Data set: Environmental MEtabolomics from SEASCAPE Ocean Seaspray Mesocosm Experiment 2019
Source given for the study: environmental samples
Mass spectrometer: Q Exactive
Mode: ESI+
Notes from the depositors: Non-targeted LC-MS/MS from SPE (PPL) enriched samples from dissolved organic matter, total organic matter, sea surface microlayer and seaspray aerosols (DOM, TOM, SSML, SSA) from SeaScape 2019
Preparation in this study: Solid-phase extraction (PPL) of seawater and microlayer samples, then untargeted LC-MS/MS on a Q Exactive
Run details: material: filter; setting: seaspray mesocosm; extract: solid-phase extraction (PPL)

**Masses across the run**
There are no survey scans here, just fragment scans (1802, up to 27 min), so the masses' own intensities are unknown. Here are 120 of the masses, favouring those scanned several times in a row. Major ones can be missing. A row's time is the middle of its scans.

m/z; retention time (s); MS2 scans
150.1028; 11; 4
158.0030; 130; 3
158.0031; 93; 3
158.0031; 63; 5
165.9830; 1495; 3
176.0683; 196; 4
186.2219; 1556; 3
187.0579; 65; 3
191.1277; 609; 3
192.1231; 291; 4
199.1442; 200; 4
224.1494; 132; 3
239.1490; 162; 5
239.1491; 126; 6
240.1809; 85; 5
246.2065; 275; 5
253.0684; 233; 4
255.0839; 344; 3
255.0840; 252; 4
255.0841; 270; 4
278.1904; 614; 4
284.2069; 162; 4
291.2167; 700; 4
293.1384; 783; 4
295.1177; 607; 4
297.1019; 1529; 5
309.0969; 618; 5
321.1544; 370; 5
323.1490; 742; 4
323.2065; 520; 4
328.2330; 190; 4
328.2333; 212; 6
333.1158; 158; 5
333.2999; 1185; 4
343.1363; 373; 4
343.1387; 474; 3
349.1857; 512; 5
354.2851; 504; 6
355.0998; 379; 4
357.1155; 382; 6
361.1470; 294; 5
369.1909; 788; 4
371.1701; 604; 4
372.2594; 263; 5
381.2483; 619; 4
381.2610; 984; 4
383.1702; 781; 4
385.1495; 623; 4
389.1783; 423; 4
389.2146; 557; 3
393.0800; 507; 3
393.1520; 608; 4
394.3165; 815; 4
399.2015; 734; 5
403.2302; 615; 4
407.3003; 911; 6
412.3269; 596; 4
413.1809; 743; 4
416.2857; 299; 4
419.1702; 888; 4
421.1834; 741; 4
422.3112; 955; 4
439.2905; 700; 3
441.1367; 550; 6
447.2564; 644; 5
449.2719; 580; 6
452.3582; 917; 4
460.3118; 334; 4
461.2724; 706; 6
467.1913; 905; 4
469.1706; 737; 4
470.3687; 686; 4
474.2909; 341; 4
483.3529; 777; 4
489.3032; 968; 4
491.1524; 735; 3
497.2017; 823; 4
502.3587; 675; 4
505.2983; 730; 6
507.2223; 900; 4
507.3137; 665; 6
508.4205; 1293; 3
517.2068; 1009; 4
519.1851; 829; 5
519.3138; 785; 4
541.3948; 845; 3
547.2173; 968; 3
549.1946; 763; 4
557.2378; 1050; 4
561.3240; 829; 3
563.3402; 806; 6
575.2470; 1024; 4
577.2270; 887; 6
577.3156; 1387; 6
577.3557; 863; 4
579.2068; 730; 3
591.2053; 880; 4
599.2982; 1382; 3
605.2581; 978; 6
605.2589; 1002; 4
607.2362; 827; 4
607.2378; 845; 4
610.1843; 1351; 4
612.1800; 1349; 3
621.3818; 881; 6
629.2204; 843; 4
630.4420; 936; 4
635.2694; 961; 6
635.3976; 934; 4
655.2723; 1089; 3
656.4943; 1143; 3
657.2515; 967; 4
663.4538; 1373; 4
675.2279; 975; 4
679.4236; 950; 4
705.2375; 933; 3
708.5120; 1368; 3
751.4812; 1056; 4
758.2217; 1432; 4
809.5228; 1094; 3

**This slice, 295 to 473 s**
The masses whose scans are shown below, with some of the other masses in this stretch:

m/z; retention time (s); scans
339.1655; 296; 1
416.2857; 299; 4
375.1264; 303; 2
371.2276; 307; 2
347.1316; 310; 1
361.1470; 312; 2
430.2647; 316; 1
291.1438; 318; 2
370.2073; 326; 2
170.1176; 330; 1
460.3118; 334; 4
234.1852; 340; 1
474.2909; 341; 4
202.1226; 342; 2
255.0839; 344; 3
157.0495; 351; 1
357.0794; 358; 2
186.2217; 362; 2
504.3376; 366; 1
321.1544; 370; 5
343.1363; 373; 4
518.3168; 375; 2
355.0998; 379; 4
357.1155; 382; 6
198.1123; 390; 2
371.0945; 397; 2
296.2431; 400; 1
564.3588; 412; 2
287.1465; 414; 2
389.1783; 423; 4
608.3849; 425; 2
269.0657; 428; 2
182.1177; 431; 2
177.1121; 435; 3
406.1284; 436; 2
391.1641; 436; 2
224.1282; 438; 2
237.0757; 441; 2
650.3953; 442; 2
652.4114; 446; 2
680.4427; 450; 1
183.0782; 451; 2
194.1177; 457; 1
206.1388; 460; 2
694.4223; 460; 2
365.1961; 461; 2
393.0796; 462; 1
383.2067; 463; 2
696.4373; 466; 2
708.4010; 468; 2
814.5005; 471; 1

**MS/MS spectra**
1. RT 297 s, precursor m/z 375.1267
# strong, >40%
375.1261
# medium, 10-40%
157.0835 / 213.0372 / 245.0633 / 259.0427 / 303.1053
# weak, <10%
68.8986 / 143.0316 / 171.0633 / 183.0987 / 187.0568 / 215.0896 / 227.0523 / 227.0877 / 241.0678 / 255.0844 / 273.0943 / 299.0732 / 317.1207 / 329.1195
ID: Likely formula C14H24O10 ([M+Na]+, ion C14H24NaO10+). Likely class: Carboxylic acids and derivatives.
Assigned peaks:
- m/z 375.1261 C14H24NaO10+ (precursor)
- m/z 317.1207 C12H22NaO8+ (loss of C2H2O2)
- m/z 303.1053 C11H20NaO8+ (loss of C3H4O2)
- m/z 299.0732 C11H16NaO8+ (loss of C3H8O2)
- m/z 273.0943 C10H18NaO7+
- m/z 259.0427 C8H12NaO8+
- m/z 255.0844 C10H16NaO6+
- m/z 245.0633 C8H14NaO7+
- m/z 241.0678 C9H14NaO6+
- m/z 215.0896 C8H16NaO5+
- m/z 213.0372 C7H10NaO6+
- m/z 183.0987 C8H16NaO3+
- m/z 157.0835 C6H14NaO3+
- m/z 143.0316 C4H8NaO4+

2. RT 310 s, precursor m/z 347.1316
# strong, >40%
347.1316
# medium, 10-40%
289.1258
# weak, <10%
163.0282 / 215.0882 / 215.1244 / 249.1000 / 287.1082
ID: Likely formula C13H24O9 ([M+Na]+, ion C13H24NaO9+).
Assigned peaks:
- m/z 347.1316 C13H24NaO9+ (precursor)
- m/z 289.1258 C11H22NaO7+ (loss of C2H2O2)
- m/z 215.1244 C9H20NaO4+
Ranked candidates for C13H24O9 [M+Na]+:
- COC(=O)COCCOCCOCCOCCOCC(=O)O, p=0.48
- COCCOCCOCCOCCOC(=O)COCC(=O)O, p=0.03
- none of these, p=0.49

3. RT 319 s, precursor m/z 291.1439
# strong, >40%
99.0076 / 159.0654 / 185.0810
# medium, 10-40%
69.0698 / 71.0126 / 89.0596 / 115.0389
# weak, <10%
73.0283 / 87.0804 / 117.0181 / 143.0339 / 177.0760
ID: Likely formula C13H22O7 ([M+H]+, ion C13H23O7+).
Assigned peaks:
- m/z 185.0810 C9H13O4+
- m/z 159.0654 C7H11O4+
- m/z 143.0339 C6H7O4+
- m/z 117.0181 C4H5O4+
- m/z 115.0389 C5H7O3+
- m/z 99.0076 C4H3O3+
- m/z 89.0596 C4H9O2+
- m/z 87.0804 C5H11O+
- m/z 71.0126 C3H3O2+
- m/z 69.0698 C5H9+
Ranked candidates for C13H22O7 [M+H]+:
- 15-ethyl-1,4,7,10,13-pentaoxacyclohexadecane-14,16-dione, CCC1C(=O)OCCOCCOCCOCCOC1=O, p=0.23
- none of these, p=0.77

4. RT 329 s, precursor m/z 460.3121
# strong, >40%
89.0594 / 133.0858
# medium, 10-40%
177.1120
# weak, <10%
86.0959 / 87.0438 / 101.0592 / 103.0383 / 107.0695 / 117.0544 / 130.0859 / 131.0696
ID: [M+NH4]+ of C20H42O10; best candidate, uncertain: PEG-10EO, CCOCCOCCOCCOCCOCCOCCOCCOCCOCCO. Likely class: Organooxygen compounds.
Assigned peaks:
- m/z 177.1120 C8H17O4+
- m/z 133.0858 C6H13O3+
- m/z 131.0696 C6H11O3+
- m/z 103.0383 C4H7O3+
- m/z 89.0594 C4H9O2+
- m/z 87.0438 C4H7O2+
Ranked candidates for C20H42O10 [M+NH4]+:
- PEG-10EO, CCOCCOCCOCCOCCOCCOCCOCCOCCOCCO, p=0.52
- none of these, p=0.48

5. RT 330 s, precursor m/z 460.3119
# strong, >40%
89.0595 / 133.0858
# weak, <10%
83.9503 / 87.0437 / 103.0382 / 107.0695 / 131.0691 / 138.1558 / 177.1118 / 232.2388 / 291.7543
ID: [M+NH4]+ of C20H42O10; best candidate, uncertain: PEG-10EO, CCOCCOCCOCCOCCOCCOCCOCCOCCOCCO. Likely class: Organooxygen compounds.
Assigned peaks:
- m/z 177.1118 C8H17O4+
- m/z 133.0858 C6H13O3+
- m/z 107.0695 C4H11O3+
- m/z 103.0382 C4H7O3+
- m/z 89.0595 C4H9O2+
- m/z 87.0437 C4H7O2+
Ranked candidates for C20H42O10 [M+NH4]+:
- PEG-10EO, CCOCCOCCOCCOCCOCCOCCOCCOCCOCCO, p=0.52
- none of these, p=0.48

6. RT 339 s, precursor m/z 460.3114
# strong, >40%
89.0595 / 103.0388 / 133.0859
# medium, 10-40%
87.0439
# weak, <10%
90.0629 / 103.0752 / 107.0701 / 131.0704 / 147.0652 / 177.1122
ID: [M+NH4]+ of C20H42O10; best candidate, uncertain: PEG-10EO, CCOCCOCCOCCOCCOCCOCCOCCOCCOCCO. Likely class: Organooxygen compounds.
Assigned peaks:
- m/z 177.1122 C8H17O4+
- m/z 147.0652 C6H11O4+
- m/z 133.0859 C6H13O3+
- m/z 131.0704 C6H11O3+
- m/z 107.0701 C4H11O3+
- m/z 103.0752 C5H11O2+
- m/z 103.0388 C4H7O3+
- m/z 89.0595 C4H9O2+
- m/z 87.0439 C4H7O2+
Ranked candidates for C20H42O10 [M+NH4]+:
- PEG-10EO, CCOCCOCCOCCOCCOCCOCCOCCOCCOCCO, p=0.51
- none of these, p=0.49

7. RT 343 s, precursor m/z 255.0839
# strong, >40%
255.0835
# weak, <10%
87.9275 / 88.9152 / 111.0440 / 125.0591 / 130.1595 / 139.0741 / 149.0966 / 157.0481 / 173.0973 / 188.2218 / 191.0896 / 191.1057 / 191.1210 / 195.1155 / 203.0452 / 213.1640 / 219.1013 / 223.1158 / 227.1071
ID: Low-mass fragments fit 111.0440 C6H7O2+.

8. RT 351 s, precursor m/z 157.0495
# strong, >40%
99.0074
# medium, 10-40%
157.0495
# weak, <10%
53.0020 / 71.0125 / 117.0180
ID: Ion formula C7H9O4+; adduct and structure open.
Assigned peaks:
- m/z 157.0495 C7H9O4+ (precursor)
- m/z 99.0074 C4H3O3+ (loss of C3H6O)

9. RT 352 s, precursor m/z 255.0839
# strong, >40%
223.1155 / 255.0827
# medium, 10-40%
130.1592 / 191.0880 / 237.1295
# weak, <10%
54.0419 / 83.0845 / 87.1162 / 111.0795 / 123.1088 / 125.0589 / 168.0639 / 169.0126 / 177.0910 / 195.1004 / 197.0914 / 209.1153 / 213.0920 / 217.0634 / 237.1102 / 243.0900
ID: Ion formula probably C10H16NaO6+. Another ion of the same compound would help confirm this.

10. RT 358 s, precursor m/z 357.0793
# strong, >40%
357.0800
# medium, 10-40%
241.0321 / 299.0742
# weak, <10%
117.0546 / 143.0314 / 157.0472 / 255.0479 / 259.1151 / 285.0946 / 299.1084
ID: Likely formula C13H18O10 ([M+Na]+, ion C13H18NaO10+).
Assigned peaks:
- m/z 357.0800 C13H18NaO10+ (precursor)
- m/z 299.0742 C11H16NaO8+ (loss of C2H2O2)
- m/z 255.0479 C9H12NaO7+
- m/z 241.0321 C8H10NaO7+
- m/z 157.0472 C5H10NaO4+
- m/z 143.0314 C4H8NaO4+
- m/z 117.0546 C5H9O3+

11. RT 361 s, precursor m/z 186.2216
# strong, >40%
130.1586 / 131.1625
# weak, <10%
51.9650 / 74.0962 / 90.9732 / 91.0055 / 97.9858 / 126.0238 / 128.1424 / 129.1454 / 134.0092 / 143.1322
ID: Ion formula C12H28N+; adduct and structure open. Much of the strong signal is not assigned to this ion.

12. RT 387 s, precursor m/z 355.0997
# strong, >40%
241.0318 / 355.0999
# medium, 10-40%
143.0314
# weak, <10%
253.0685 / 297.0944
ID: Likely formula C14H20O9 ([M+Na]+, ion C14H20NaO9+).
Assigned peaks:
- m/z 355.0999 C14H20NaO9+ (precursor)
- m/z 297.0944 C12H18NaO7+ (loss of C2H2O2)
- m/z 241.0318 C8H10NaO7+
- m/z 143.0314 C4H8NaO4+

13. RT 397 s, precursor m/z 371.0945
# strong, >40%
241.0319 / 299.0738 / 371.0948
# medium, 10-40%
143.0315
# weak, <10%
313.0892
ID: Likely formula C14H20O10 ([M+Na]+, ion C14H20NaO10+). Likely class: Carboxylic acids and derivatives.
Assigned peaks:
- m/z 371.0948 C14H20NaO10+ (precursor)
- m/z 313.0892 C12H18NaO8+ (loss of C2H2O2)
- m/z 299.0738 C11H16NaO8+ (loss of C3H4O2)
- m/z 241.0319 C8H10NaO7+
- m/z 143.0315 C4H8NaO4+

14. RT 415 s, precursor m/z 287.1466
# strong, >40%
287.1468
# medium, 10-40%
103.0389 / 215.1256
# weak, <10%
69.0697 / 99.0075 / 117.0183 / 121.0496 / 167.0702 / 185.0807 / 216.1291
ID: Likely formula C12H24O6 ([M+Na]+, ion C12H24NaO6+). Likely class: Carboxylic acids and derivatives.
Assigned peaks:
- m/z 287.1468 C12H24NaO6+ (precursor)
- m/z 215.1256 C9H20NaO4+ (loss of C3H4O2)
- m/z 121.0496 C4H9O4+
- m/z 117.0183 C4H5O4+
- m/z 103.0389 C4H7O3+
- m/z 99.0075 C4H3O3+
- m/z 69.0697 C5H9+
Ranked candidates for C12H24O6 [M+Na]+:
- 3-[2-[2-(2-propoxyethoxy)ethoxy]ethoxy]propanoic acid, CCCOCCOCCOCCOCCC(=O)O, p=0.24
- none of these, p=0.76

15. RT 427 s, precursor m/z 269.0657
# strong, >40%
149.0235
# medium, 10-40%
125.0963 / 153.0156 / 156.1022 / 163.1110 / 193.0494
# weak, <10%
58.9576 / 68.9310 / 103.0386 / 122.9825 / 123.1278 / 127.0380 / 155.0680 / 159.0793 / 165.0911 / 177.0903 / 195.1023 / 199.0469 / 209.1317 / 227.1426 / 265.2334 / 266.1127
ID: Ion formula probably C12H13O7+.
Assigned peaks:
- m/z 193.0494 C10H9O4+ (loss of C2H4O3)
- m/z 149.0235 C8H5O3+
- m/z 103.0386 C4H7O3+

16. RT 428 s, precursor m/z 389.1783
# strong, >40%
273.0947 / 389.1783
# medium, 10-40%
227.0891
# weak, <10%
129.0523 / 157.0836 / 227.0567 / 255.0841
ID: Likely formula C16H30O9 ([M+Na]+, ion C16H30NaO9+). Likely class: Hydroxy acids and derivatives.
Assigned peaks:
- m/z 389.1783 C16H30NaO9+ (precursor)
- m/z 273.0947 C10H18NaO7+
- m/z 255.0841 C10H16NaO6+
- m/z 227.0891 C9H16NaO5+
- m/z 157.0836 C6H14NaO3+
- m/z 129.0523 C4H10NaO3+
Ranked candidates for C16H30O9 [M+Na]+:
- CCOCCOCCOC(=O)CC(O)C(=O)OCCOCCOCC (in silico), p=0.14
- CCOCCOCCOC(=O)COCC(=O)OCCOCCOCC, p=0.04
- none of these, p=0.82

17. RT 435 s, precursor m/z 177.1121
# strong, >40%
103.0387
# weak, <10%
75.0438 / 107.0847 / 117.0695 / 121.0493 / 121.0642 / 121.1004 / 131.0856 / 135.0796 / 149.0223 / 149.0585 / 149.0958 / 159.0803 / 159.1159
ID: Likely formula C8H16O4 ([M+H]+, ion C8H17O4+).
Assigned peaks:
- m/z 121.0493 C4H9O4+ (loss of C4H8)
- m/z 103.0387 C4H7O3+ (loss of C4H10O)
- m/z 75.0438 C3H7O2+
Ranked candidates for C8H16O4 [M+H]+:
- (2-butoxyethoxy)acetic acid, CCCCOCCOCC(=O)O, p=0.19
- 2-butoxyethyl 2-hydroxyacetate, CCCCOCCOC(=O)CO, p=0.03
- none of these, p=0.78

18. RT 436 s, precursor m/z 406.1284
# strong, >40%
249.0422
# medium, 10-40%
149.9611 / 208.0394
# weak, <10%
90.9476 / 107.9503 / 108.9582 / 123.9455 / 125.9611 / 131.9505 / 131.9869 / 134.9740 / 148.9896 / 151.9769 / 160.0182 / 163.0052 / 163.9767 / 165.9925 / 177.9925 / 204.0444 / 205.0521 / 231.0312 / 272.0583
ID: Reads as iron adduct ion (FeC16H30O8+).

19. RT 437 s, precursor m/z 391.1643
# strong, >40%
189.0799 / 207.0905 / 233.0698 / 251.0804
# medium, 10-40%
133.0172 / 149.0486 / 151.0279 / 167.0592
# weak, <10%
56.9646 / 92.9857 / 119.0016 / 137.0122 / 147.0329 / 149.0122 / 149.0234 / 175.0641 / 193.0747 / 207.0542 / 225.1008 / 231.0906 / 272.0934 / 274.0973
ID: Reads as calcium adduct ion (CaC16H31O8+).

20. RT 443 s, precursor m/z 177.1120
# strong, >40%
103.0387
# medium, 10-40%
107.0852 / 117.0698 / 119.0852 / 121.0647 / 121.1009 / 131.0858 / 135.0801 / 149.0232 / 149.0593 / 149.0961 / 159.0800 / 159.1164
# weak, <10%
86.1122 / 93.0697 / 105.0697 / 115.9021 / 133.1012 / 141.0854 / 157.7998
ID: Likely formula C8H16O4 ([M+H]+, ion C8H17O4+).

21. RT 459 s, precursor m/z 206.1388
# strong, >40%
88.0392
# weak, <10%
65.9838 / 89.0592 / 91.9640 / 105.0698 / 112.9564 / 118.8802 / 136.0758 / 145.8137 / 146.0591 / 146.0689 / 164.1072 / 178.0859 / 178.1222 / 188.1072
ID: Likely formula C9H19NO4 ([M+H]+, ion C9H20NO4+). Likely class: Carboxylic acids and derivatives.
Assigned peaks:
- m/z 105.0698 C8H9+
- m/z 88.0392 C3H6NO2+

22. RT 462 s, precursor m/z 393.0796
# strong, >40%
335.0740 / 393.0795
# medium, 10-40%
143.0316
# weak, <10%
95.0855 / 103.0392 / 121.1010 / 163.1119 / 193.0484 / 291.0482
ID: Tentative formulas, best first: C16H18NaO10+, score 0.77. If right, neutral C16H18O10, [M+Na]+. Under C16H18NaO10+: peaks explained: 335.0740 C14H16NaO8+, 291.0482 C12H12NaO7+, 143.0316 C4H8NaO4+.

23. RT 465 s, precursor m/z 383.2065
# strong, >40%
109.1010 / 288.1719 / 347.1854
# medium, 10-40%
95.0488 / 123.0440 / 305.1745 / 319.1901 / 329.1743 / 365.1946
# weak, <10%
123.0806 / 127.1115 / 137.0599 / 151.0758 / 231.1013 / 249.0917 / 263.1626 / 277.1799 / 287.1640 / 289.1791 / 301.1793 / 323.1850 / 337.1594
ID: Ion formula C20H31O7+; adduct and structure open.
Assigned peaks:
- m/z 347.1854 C20H27O5+ (loss of 2 H2O)
- m/z 329.1743 C20H25O4+ (loss of 3 H2O)
- m/z 323.1850 C18H27O5+ (loss of C2H4O2)
- m/z 319.1901 C19H27O4+ (loss of CH2O2 + H2O)
- m/z 305.1745 C18H25O4+ (loss of C2H6O3)
- m/z 301.1793 C19H25O3+
- m/z 289.1791 C18H25O3+ (loss of C2H6O4)
- m/z 288.1719 C18H24O3+•
- m/z 287.1640 C18H23O3+
- m/z 277.1799 C17H25O3+
- m/z 151.0758 C9H11O2+
- m/z 137.0599 C8H9O2+
- m/z 127.1115 C8H15O+
- m/z 123.0806 C8H11O+
- m/z 123.0440 C7H7O2+
- m/z 109.1010 C8H13+
- m/z 95.0488 C6H7O+

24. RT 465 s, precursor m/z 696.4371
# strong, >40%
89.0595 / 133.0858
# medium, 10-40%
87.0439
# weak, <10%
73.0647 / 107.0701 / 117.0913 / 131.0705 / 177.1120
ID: [M+NH4]+ of C30H62O16, probably HO-PEG15-OH, OCCOCCOCCOCCOCCOCCOCCOCCOCCOCCOCCOCCOCCOCCOCCO. Likely class: Organooxygen compounds.
Assigned peaks:
- m/z 177.1120 C8H17O4+
- m/z 133.0858 C6H13O3+
- m/z 107.0701 C4H11O3+
- m/z 89.0595 C4H9O2+
- m/z 87.0439 C4H7O2+
Ranked candidates for C30H62O16 [M+NH4]+:
- HO-PEG15-OH, OCCOCCOCCOCCOCCOCCOCCOCCOCCOCCOCCOCCOCCOCCOCCO, p=0.89
- none of these, p=0.11

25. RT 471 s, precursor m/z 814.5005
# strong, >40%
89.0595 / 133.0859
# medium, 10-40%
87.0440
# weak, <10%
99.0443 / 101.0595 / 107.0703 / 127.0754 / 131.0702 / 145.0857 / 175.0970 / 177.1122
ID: Likely formula C35H72O19 ([M+NH4]+, ion C35H76NO19+).
Assigned peaks:
- m/z 177.1122 C8H17O4+
- m/z 145.0857 C7H13O3+
- m/z 133.0859 C6H13O3+
- m/z 131.0702 C6H11O3+
- m/z 107.0703 C4H11O3+
- m/z 101.0595 C5H9O2+
- m/z 99.0443 C5H7O2+
- m/z 89.0595 C4H9O2+
- m/z 87.0440 C4H7O2+
Ranked candidates for C35H72O19 [M+NH4]+:
- OCCOCCOCCOCCOCCOCCOCCOCCOCCOCCOCCOCCOCCOCCOCCOCCOCC(O)CO (in silico), p=0.08
- OCCOCCOCCOCCOCC(COCCOCCOCCO)(COCCOCCOCCOCCO)COCCOCCOCCOCCO, p=0.05
- none of these, p=0.87

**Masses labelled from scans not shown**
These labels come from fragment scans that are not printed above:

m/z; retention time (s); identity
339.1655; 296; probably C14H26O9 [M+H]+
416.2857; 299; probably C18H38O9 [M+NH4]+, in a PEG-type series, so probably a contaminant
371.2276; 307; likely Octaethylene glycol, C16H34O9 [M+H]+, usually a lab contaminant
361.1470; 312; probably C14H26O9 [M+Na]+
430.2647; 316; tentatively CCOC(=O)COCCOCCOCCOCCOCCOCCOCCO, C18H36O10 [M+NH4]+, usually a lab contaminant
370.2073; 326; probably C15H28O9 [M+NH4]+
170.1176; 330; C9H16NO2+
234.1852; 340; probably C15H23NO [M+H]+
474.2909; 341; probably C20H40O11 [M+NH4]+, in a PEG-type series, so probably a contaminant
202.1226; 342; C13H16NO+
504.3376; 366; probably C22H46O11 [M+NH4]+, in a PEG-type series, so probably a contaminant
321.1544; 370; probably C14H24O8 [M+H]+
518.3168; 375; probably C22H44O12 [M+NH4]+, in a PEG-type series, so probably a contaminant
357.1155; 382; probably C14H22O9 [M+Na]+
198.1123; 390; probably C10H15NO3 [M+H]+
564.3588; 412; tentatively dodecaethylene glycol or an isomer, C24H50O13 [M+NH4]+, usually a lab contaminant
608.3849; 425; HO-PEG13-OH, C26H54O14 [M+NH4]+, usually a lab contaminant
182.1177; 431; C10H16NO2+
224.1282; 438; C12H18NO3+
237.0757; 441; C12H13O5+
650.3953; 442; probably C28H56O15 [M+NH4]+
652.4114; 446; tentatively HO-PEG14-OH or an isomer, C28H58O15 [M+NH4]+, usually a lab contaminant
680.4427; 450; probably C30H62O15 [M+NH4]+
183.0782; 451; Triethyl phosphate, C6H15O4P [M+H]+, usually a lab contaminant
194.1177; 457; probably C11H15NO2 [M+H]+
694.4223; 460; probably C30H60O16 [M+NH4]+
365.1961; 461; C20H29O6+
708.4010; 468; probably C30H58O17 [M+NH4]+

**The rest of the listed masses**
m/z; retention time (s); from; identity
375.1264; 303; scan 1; probably C14H24O10 [M+Na]+
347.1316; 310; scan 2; probably C13H24O9 [M+Na]+
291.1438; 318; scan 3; probably C13H22O7 [M+H]+
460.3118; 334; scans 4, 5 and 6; tentatively PEG-10EO, C20H42O10 [M+NH4]+, usually a lab contaminant
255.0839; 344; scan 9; tentatively C10H16NaO6+
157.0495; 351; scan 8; C7H9O4+
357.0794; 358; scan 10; probably C13H18O10 [M+Na]+
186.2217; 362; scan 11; probably C12H28N+ (the spectrum may be mixed)
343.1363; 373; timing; probably [M+Na]+ of the molecule that gives 321.1544 (C14H24O8)
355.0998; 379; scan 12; probably C14H20O9 [M+Na]+
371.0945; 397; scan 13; probably C14H20O10 [M+Na]+
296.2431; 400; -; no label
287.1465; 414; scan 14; probably C12H24O6 [M+Na]+
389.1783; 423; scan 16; probably C16H30O9 [M+Na]+
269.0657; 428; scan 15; tentatively C12H13O7+
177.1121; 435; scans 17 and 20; probably C8H16O4 [M+H]+
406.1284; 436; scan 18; probably an iron adduct ion
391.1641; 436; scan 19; probably a calcium adduct ion
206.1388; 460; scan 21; probably C9H19NO4 [M+H]+
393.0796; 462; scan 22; no label
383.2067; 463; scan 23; C20H31O7+
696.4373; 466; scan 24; likely HO-PEG15-OH, C30H62O16 [M+NH4]+, usually a lab contaminant
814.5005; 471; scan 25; probably C35H72O19 [M+NH4]+

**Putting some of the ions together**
- At 370 s, 2 masses probably come from one molecule, C14H24O8: 321.1544 [M+H]+ and 343.1363 [M+Na]+.